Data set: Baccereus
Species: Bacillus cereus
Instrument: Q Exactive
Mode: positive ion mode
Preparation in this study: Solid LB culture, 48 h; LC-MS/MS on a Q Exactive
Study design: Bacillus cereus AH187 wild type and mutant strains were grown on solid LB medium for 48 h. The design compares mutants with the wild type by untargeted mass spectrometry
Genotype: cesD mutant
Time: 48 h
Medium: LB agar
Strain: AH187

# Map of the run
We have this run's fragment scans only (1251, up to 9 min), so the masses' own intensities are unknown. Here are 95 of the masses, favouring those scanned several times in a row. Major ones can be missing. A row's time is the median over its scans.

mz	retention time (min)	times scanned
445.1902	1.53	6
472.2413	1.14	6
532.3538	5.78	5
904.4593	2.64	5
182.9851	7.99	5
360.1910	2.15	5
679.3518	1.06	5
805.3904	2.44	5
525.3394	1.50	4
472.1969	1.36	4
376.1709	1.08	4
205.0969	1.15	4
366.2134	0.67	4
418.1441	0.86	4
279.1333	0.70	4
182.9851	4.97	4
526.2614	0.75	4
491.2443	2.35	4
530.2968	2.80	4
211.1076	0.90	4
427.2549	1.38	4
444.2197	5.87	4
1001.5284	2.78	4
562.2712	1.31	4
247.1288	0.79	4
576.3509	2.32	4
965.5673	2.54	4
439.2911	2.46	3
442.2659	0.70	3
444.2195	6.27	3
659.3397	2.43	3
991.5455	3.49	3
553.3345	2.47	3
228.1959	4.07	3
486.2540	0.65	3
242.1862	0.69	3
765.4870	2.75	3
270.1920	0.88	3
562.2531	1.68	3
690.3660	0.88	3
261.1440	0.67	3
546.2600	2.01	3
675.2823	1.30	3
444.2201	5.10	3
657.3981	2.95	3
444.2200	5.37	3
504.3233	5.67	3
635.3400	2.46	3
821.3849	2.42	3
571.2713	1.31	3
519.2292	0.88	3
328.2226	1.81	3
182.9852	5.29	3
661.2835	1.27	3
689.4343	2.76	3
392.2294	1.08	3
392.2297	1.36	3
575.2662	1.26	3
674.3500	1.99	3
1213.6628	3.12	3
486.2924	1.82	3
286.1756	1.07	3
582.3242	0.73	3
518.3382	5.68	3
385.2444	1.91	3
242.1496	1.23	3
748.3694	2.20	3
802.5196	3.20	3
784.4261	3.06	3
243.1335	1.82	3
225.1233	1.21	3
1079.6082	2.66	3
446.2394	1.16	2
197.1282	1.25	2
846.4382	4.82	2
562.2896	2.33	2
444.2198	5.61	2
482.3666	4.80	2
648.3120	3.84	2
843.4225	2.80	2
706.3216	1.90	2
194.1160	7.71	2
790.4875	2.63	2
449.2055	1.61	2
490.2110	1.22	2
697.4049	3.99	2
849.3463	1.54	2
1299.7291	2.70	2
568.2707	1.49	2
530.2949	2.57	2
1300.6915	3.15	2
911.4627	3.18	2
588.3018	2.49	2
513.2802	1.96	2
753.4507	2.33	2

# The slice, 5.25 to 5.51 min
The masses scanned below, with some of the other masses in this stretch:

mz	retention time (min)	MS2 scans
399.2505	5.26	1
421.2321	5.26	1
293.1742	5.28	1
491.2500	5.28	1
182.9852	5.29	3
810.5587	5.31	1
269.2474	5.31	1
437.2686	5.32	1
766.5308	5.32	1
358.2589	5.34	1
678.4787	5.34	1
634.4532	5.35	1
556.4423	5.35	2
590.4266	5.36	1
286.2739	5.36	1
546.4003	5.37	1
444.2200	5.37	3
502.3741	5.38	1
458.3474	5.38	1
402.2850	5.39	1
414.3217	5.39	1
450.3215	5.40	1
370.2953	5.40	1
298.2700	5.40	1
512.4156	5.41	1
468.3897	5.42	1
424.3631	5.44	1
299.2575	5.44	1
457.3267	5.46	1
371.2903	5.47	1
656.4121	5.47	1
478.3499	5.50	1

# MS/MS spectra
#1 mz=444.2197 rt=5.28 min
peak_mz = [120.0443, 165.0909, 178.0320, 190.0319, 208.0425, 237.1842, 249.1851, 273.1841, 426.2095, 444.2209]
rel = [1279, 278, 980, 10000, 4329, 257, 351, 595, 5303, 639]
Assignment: Likely formula C25H33NO4S ([M+H]+, ion C25H34NO4S+).
Peaks:
  120.0443: C7H6NO+
  178.0320: C9H8NOS+
  190.0319: C10H8NOS+
  208.0425: C10H10NO2S+
  273.1841: C18H25O2+
  426.2095: C25H32NO3S+
  444.2209: C25H34NO4S+ precursor

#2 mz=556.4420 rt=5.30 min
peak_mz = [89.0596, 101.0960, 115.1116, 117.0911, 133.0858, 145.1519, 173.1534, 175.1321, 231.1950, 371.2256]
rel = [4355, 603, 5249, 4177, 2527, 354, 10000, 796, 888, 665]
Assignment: Likely formula C28H58O9 ([M+NH4]+, ion C28H62NO9+). Class: Organooxygen compounds.
Possible structures for C28H58O9 [M+NH4]+ (probability):
  CCCCOCC(C)OCC(C)OCC(C)OCC(C)OCC(C)OCC(C)OCC(C)OCC(C)O 0.26
  CCCCOC(C)COC(C)COC(C)COC(C)COC(C)COC(C)COC(C)COC(C)CO 0.06
  other 0.68
Peaks:
  89.0596: C4H9O2+
  101.0960: C6H13O+
  115.1116: C7H15O+
  117.0911: C6H13O2+
  133.0858: C6H13O3+
  173.1534: C10H21O2+
  175.1321: C9H19O3+
  231.1950: C13H27O3+
  371.2256: C16H35O9+

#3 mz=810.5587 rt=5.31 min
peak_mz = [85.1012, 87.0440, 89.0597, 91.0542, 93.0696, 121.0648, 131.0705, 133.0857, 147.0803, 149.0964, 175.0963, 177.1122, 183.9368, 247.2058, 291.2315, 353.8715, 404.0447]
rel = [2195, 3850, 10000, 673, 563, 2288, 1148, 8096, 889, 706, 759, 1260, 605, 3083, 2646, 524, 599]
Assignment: [M+NH4]+ of C41H76O14; a weak lead is CCCCCCCCCc1ccc(OCCOCCOCCOCCOCCOCCOCCOCCOCCOCCOCCOCCOCCO)cc1 or something close to it.
Possible structures for C41H76O14 [M+NH4]+ (probability):
  CCCCCCCCCc1ccc(OCCOCCOCCOCCOCCOCCOCCOCCOCCOCCOCCOCCOCCO)cc1 0.23
  CCCCCCC(C)(C)c1ccc(OCCOCCOCCOCCOCCOCCOCCOCCOCCOCCOCCOCCOCCO)cc1 0.05
  CCC(C)CCC(CC)c1ccc(OCCOCCOCCOCCOCCOCCOCCOCCOCCOCCOCCOCCOCCO)cc1 0.05
  CCCCCC(C)(CC)c1ccc(OCCOCCOCCOCCOCCOCCOCCOCCOCCOCCOCCOCCOCCO)cc1 0.03
  other 0.64
Peaks:
  85.1012: C6H13+
  87.0440: C4H7O2+
  89.0597: C4H9O2+
  91.0542: C7H7+
  93.0696: C7H9+
  121.0648: C8H9O+
  131.0705: C6H11O3+
  133.0857: C6H13O3+
  147.0803: C10H11O+
  149.0964: C10H13O+
  175.0963: C8H15O4+
  177.1122: C8H17O4+
  247.2058: C17H27O+
  291.2315: C19H31O2+

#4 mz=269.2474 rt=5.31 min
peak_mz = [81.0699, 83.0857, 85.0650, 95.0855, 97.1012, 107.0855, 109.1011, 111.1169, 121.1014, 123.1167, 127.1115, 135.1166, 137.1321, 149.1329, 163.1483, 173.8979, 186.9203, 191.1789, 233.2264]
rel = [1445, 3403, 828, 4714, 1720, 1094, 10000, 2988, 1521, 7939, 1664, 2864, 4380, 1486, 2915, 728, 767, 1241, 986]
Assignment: Likely formula C17H32O2 ([M+H]+, ion C17H33O2+).
Peaks:
  81.0699: C6H9+
  83.0857: C6H11+
  85.0650: C5H9O+
  95.0855: C7H11+
  97.1012: C7H13+
  107.0855: C8H11+
  109.1011: C8H13+
  111.1169: C8H15+
  121.1014: C9H13+
  123.1167: C9H15+
  127.1115: C8H15O+
  135.1166: C10H15+
  137.1321: C10H17+
  191.1789: C14H23+
  233.2264: C17H29+

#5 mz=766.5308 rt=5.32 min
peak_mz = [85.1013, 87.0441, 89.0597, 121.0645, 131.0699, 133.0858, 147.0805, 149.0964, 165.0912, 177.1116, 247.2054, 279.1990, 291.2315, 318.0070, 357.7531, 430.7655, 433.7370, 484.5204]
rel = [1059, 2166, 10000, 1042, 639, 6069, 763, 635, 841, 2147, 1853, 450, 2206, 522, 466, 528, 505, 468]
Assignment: [M+NH4]+ of C39H72O13; a weak lead is CCCCCCCCCc1ccc(OCCOCCOCCOCCOCCOCCOCCOCCOCCOCCOCCOCCO)cc1 or something close to it.
Possible structures for C39H72O13 [M+NH4]+ (probability):
  CCCCCCCCCc1ccc(OCCOCCOCCOCCOCCOCCOCCOCCOCCOCCOCCOCCO)cc1 0.33
  CCCCCCC(C)(C)c1ccc(OCCOCCOCCOCCOCCOCCOCCOCCOCCOCCOCCOCCO)cc1 0.04
  other 0.63
Peaks:
  85.1013: C6H13+
  87.0441: C4H7O2+
  89.0597: C4H9O2+
  121.0645: C8H9O+
  131.0699: C6H11O3+
  133.0858: C6H13O3+
  147.0805: C10H11O+
  149.0964: C10H13O+
  165.0912: C10H13O2+
  177.1116: C8H17O4+
  247.2054: C17H27O+
  291.2315: C19H31O2+

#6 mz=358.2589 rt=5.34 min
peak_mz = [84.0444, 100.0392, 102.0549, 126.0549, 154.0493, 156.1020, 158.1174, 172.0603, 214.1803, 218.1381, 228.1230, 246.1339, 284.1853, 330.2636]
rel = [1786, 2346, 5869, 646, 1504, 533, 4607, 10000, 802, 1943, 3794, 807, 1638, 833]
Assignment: Likely formula C19H35NO5 ([M+H]+, ion C19H36NO5+). Class: Carboxylic acids and derivatives.
Peaks:
  84.0444: C4H6NO+
  100.0392: C4H6NO2+
  102.0549: C4H8NO2+
  126.0549: C6H8NO2+
  154.0493: C7H8NO3+
  156.1020: C8H14NO2+
  158.1174: C8H16NO2+
  172.0603: C7H10NO4+
  214.1803: C12H24NO2+
  218.1381: C10H20NO4+
  228.1230: C11H18NO4+
  246.1339: C11H20NO5+
  284.1853: C15H26NO4+
  330.2636: C18H36NO4+

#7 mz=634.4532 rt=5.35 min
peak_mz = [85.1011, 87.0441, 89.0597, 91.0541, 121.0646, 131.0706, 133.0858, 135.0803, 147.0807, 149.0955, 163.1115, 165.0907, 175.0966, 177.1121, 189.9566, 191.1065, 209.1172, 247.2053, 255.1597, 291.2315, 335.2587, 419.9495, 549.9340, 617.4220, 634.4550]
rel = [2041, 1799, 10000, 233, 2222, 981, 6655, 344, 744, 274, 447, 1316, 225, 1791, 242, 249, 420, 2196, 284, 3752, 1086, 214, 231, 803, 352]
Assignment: [M+NH4]+ of Nonoxynol-9 (C33H60O10); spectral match. CCCCCCCCCc1ccc(OCCOCCOCCOCCOCCOCCOCCOCCOCCO)cc1. (Benzenoids / Phenol ethers).
Peaks:
  85.1011: C6H13+ (*CCCCCC)
  87.0441: C4H7O2+
  89.0597: C4H9O2+ (*CCOCCO)
  91.0541: C7H7+ benzyl/tropylium
  121.0646: C8H9O+
  131.0706: C6H11O3+
  133.0858: C6H13O3+ (*CCOCCOCCO)
  135.0803: C9H11O+
  147.0807: C10H11O+
  149.0955: C10H13O+
  163.1115: C11H15O+
  165.0907: C10H13O2+
  175.0966: C8H15O4+
  177.1121: C8H17O4+ (*CCOCCOCCOCCO)
  191.1065: C12H15O2+
  209.1172: C12H17O3+
  247.2053: C17H27O+ (*CCOc1ccc(CCCCCCCCC)cc1)
  291.2315: C19H31O2+ (*CCOCCOc1ccc(CCCCCCCCC)cc1)
  335.2587: C21H35O3+ (*CCOCCOCCOc1ccc(CCCCCCCCC)cc1)
  617.4220: C33H61O10+
  634.4550: C33H64NO10+ precursor

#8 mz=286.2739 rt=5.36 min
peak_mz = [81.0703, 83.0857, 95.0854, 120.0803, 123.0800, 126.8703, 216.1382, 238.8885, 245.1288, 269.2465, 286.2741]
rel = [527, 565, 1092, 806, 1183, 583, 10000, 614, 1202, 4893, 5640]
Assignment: Appears at about the same time as scan 4, and the two masses fit one molecule, C17H32O2, as [M+H]+ there and [M+NH4]+ here. The ion is then C17H36NO2+.

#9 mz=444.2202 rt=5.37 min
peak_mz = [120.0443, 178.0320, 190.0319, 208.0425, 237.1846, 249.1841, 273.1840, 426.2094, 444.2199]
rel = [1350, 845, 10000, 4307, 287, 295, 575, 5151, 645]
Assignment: Likely formula C25H33NO4S ([M+H]+, ion C25H34NO4S+).
Peaks:
  120.0443: C7H6NO+
  178.0320: C9H8NOS+
  190.0319: C10H8NOS+
  208.0425: C10H10NO2S+
  273.1840: C18H25O2+
  426.2094: C25H32NO3S+
  444.2199: C25H34NO4S+ precursor

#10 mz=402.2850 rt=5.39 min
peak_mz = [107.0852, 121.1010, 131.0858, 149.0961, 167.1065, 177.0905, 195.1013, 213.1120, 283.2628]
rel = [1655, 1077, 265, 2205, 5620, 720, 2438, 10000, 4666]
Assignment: Ion formula probably C21H40NO6+.
Peaks:
  107.0852: C8H11+
  121.1010: C9H13+
  149.0961: C10H13O+
  167.1065: C10H15O2+
  177.0905: C11H13O2+
  195.1013: C11H15O3+
  213.1120: C11H17O4+
  283.2628: C18H35O2+

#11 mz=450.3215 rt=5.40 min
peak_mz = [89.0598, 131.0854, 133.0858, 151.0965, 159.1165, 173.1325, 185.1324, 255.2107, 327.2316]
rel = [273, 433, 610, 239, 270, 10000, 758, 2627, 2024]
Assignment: Ion formula C26H44NO5+; adduct and structure open.
Peaks:
  131.0854: C10H11+
  173.1325: C13H17+
  185.1324: C14H17+
  255.2107: C19H27+

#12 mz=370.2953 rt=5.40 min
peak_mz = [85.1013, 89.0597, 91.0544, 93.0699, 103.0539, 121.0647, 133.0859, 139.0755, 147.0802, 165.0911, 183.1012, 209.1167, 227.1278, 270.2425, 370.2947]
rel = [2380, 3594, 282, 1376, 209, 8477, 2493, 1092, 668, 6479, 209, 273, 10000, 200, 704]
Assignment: Likely formula C21H36O4 ([M+NH4]+, ion C21H40NO4+). Class: Phenol ethers.
Possible structures for C21H36O4 [M+NH4]+ (probability):
  CCCCCCC(C)(C)c1ccc(OCCOCCOCCO)cc1 0.29
  other 0.71
Peaks:
  85.1013: C6H13+
  93.0699: C7H9+
  121.0647: C8H9O+
  139.0755: C8H11O2+
  147.0802: C10H11O+
  165.0911: C10H13O2+
  227.1278: C12H19O4+
  370.2947: C21H40NO4+ precursor

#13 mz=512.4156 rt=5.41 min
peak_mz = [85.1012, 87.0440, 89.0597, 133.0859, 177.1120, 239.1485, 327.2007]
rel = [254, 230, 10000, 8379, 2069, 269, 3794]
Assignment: Likely formula C26H54O8 ([M+NH4]+, ion C26H58NO8+). Class: Organooxygen compounds.
Peaks:
  89.0597: C4H9O2+
  133.0859: C6H13O3+
  177.1120: C8H17O4+
  327.2007: C14H31O8+

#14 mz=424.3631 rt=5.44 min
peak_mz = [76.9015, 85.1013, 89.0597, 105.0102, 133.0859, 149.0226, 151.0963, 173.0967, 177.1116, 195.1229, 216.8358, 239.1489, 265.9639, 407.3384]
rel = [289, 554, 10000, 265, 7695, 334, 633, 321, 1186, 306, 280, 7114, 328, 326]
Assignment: Likely Laureth-5, CCCCCCCCCCCCOCCOCCOCCOCCOCCO or a close isomer (C22H46O6, [M+NH4]+).
Peaks:
  85.1013: C6H13+
  151.0963: C6H15O4+
  239.1489: C10H23O6+

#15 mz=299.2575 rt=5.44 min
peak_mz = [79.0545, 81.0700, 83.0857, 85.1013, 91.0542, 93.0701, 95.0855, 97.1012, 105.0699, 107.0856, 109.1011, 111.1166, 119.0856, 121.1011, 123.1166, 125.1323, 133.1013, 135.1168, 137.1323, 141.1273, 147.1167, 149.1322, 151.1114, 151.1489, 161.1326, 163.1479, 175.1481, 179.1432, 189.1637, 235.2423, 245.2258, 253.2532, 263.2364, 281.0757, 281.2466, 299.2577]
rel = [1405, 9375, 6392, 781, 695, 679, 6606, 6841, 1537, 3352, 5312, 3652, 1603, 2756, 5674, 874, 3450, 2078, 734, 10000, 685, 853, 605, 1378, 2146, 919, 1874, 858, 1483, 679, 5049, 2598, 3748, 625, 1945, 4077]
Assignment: Ion formula C18H35O3+; adduct and structure open.
Peaks:
  79.0545: C6H7+
  81.0700: C6H9+
  83.0857: C6H11+
  85.1013: C6H13+
  91.0542: C7H7+
  93.0701: C7H9+
  95.0855: C7H11+
  97.1012: C7H13+
  105.0699: C8H9+
  107.0856: C8H11+
  109.1011: C8H13+
  111.1166: C8H15+
  119.0856: C9H11+
  121.1011: C9H13+
  123.1166: C9H15+
  125.1323: C9H17+
  133.1013: C10H13+
  135.1168: C10H15+
  137.1323: C10H17+
  141.1273: C9H17O+
  147.1167: C11H15+
  149.1322: C11H17+
  151.1114: C10H15O+
  151.1489: C11H19+
  161.1326: C12H17+
  163.1479: C12H19+
  235.2423: C17H31+
  245.2258: C18H29+
  253.2532: C17H33O+
  263.2364: C18H31O+
  281.2466: C18H33O2+
  299.2577: C18H35O3+ precursor

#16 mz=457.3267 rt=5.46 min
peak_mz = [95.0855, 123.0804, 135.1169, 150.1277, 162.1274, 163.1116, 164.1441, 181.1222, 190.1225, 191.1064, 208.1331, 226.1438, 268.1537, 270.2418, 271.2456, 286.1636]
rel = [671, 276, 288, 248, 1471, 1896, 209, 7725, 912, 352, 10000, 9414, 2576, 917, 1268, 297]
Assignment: Ion formula probably C24H45N2O6+.
Peaks:
  95.0855: C7H11+
  162.1274: C11H16N+
  163.1116: C11H15O+
  181.1222: C11H17O2+
  190.1225: C12H16NO+
  208.1331: C12H18NO2+
  226.1438: C12H20NO3+
  268.1537: C14H22NO4+
  270.2418: C16H32NO2+

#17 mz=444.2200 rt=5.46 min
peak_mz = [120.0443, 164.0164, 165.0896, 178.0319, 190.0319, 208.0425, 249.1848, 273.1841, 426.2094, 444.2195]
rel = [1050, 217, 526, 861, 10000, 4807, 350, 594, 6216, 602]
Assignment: Likely formula C25H33NO4S ([M+H]+, ion C25H34NO4S+).
Peaks:
  120.0443: C7H6NO+
  178.0319: C9H8NOS+
  190.0319: C10H8NOS+
  208.0425: C10H10NO2S+
  273.1841: C18H25O2+
  426.2094: C25H32NO3S+
  444.2195: C25H34NO4S+ precursor

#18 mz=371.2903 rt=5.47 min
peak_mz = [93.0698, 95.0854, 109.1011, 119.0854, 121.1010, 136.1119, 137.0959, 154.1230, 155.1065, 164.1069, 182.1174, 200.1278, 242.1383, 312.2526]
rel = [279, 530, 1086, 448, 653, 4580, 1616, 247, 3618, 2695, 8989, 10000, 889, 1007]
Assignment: Ion formula C20H39N2O4+; adduct and structure open. Class: Fatty Acyls.
Peaks:
  95.0854: C7H11+
  109.1011: C8H13+
  119.0854: C9H11+
  121.1010: C9H13+
  136.1119: C9H14N+
  137.0959: C9H13O+
  155.1065: C9H15O2+
  164.1069: C10H14NO+
  182.1174: C10H16NO2+
  200.1278: C10H18NO3+
  242.1383: C12H20NO4+
  312.2526: C18H34NO3+

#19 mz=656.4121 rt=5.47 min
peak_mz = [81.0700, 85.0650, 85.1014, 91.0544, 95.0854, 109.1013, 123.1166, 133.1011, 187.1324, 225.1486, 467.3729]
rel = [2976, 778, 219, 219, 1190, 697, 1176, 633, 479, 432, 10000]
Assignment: Ion formula probably C31H63NO11P+.
Peaks:
  81.0700: C6H9+
  85.0650: C5H9O+
  95.0854: C7H11+
  109.1013: C8H13+
  123.1166: C9H15+
  133.1011: C10H13+
  187.1324: C10H19O3+
  225.1486: C13H21O3+
  467.3729: C28H51O5+

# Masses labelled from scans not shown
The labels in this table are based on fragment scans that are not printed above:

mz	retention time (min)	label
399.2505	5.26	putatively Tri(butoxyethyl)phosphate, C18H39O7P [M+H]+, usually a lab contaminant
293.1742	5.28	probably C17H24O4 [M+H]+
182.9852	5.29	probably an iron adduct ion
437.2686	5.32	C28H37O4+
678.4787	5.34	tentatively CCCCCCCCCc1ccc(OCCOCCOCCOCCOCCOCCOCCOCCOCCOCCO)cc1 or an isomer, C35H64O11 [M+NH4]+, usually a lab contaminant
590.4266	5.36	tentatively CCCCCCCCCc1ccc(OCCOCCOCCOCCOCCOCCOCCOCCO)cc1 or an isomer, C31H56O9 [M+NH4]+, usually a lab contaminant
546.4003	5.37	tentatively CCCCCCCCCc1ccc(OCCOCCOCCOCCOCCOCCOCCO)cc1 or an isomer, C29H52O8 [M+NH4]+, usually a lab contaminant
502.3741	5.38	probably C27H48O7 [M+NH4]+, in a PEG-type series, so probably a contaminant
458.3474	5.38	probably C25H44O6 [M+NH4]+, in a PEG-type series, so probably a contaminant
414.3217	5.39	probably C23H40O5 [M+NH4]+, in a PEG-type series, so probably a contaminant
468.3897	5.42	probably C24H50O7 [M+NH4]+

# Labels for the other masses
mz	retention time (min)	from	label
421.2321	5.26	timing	probably [M+Na]+ of the molecule that gives 399.2505 (putatively Tri(butoxyethyl)phosphate), usually a lab contaminant
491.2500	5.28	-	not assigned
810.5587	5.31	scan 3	tentatively CCCCCCCCCc1ccc(OCCOCCOCCOCCOCCOCCOCCOCCOCCOCCOCCOCCOCCO)cc1 or an isomer, C41H76O14 [M+NH4]+, usually a lab contaminant
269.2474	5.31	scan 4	probably C17H32O2 [M+H]+
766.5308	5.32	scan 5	tentatively CCCCCCCCCc1ccc(OCCOCCOCCOCCOCCOCCOCCOCCOCCOCCOCCOCCO)cc1 or an isomer, C39H72O13 [M+NH4]+, usually a lab contaminant
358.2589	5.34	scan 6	probably C19H35NO5 [M+H]+
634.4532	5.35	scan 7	putatively Nonoxynol-9, C33H60O10 [M+NH4]+, usually a lab contaminant
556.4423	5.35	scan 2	probably C28H58O9 [M+NH4]+
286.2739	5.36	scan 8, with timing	probably [M+NH4]+ of the molecule that gives 269.2474 (C17H32O2)
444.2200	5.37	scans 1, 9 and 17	probably C25H33NO4S [M+H]+
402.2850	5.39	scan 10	tentatively C21H40NO6+
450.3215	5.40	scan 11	C26H44NO5+
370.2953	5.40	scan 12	probably C21H36O4 [M+NH4]+, in a PEG-type series, so probably a contaminant
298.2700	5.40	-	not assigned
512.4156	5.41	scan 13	probably C26H54O8 [M+NH4]+
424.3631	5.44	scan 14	likely Laureth-5 or an isomer, C22H46O6 [M+NH4]+, usually a lab contaminant
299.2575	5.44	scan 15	C18H35O3+
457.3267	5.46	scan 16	tentatively C24H45N2O6+
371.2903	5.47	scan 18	C20H39N2O4+
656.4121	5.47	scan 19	tentatively C31H63NO11P+
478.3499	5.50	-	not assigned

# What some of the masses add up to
- At 5.26 min, 2 masses probably come from one molecule, putatively Tri(butoxyethyl)phosphate (C18H39O7P), usually a lab contaminant: 399.2505 [M+H]+ and 421.2321 [M+Na]+.
- At 5.31 min, 2 masses probably come from one molecule, C17H32O2: 269.2474 [M+H]+ and 286.2739 [M+NH4]+.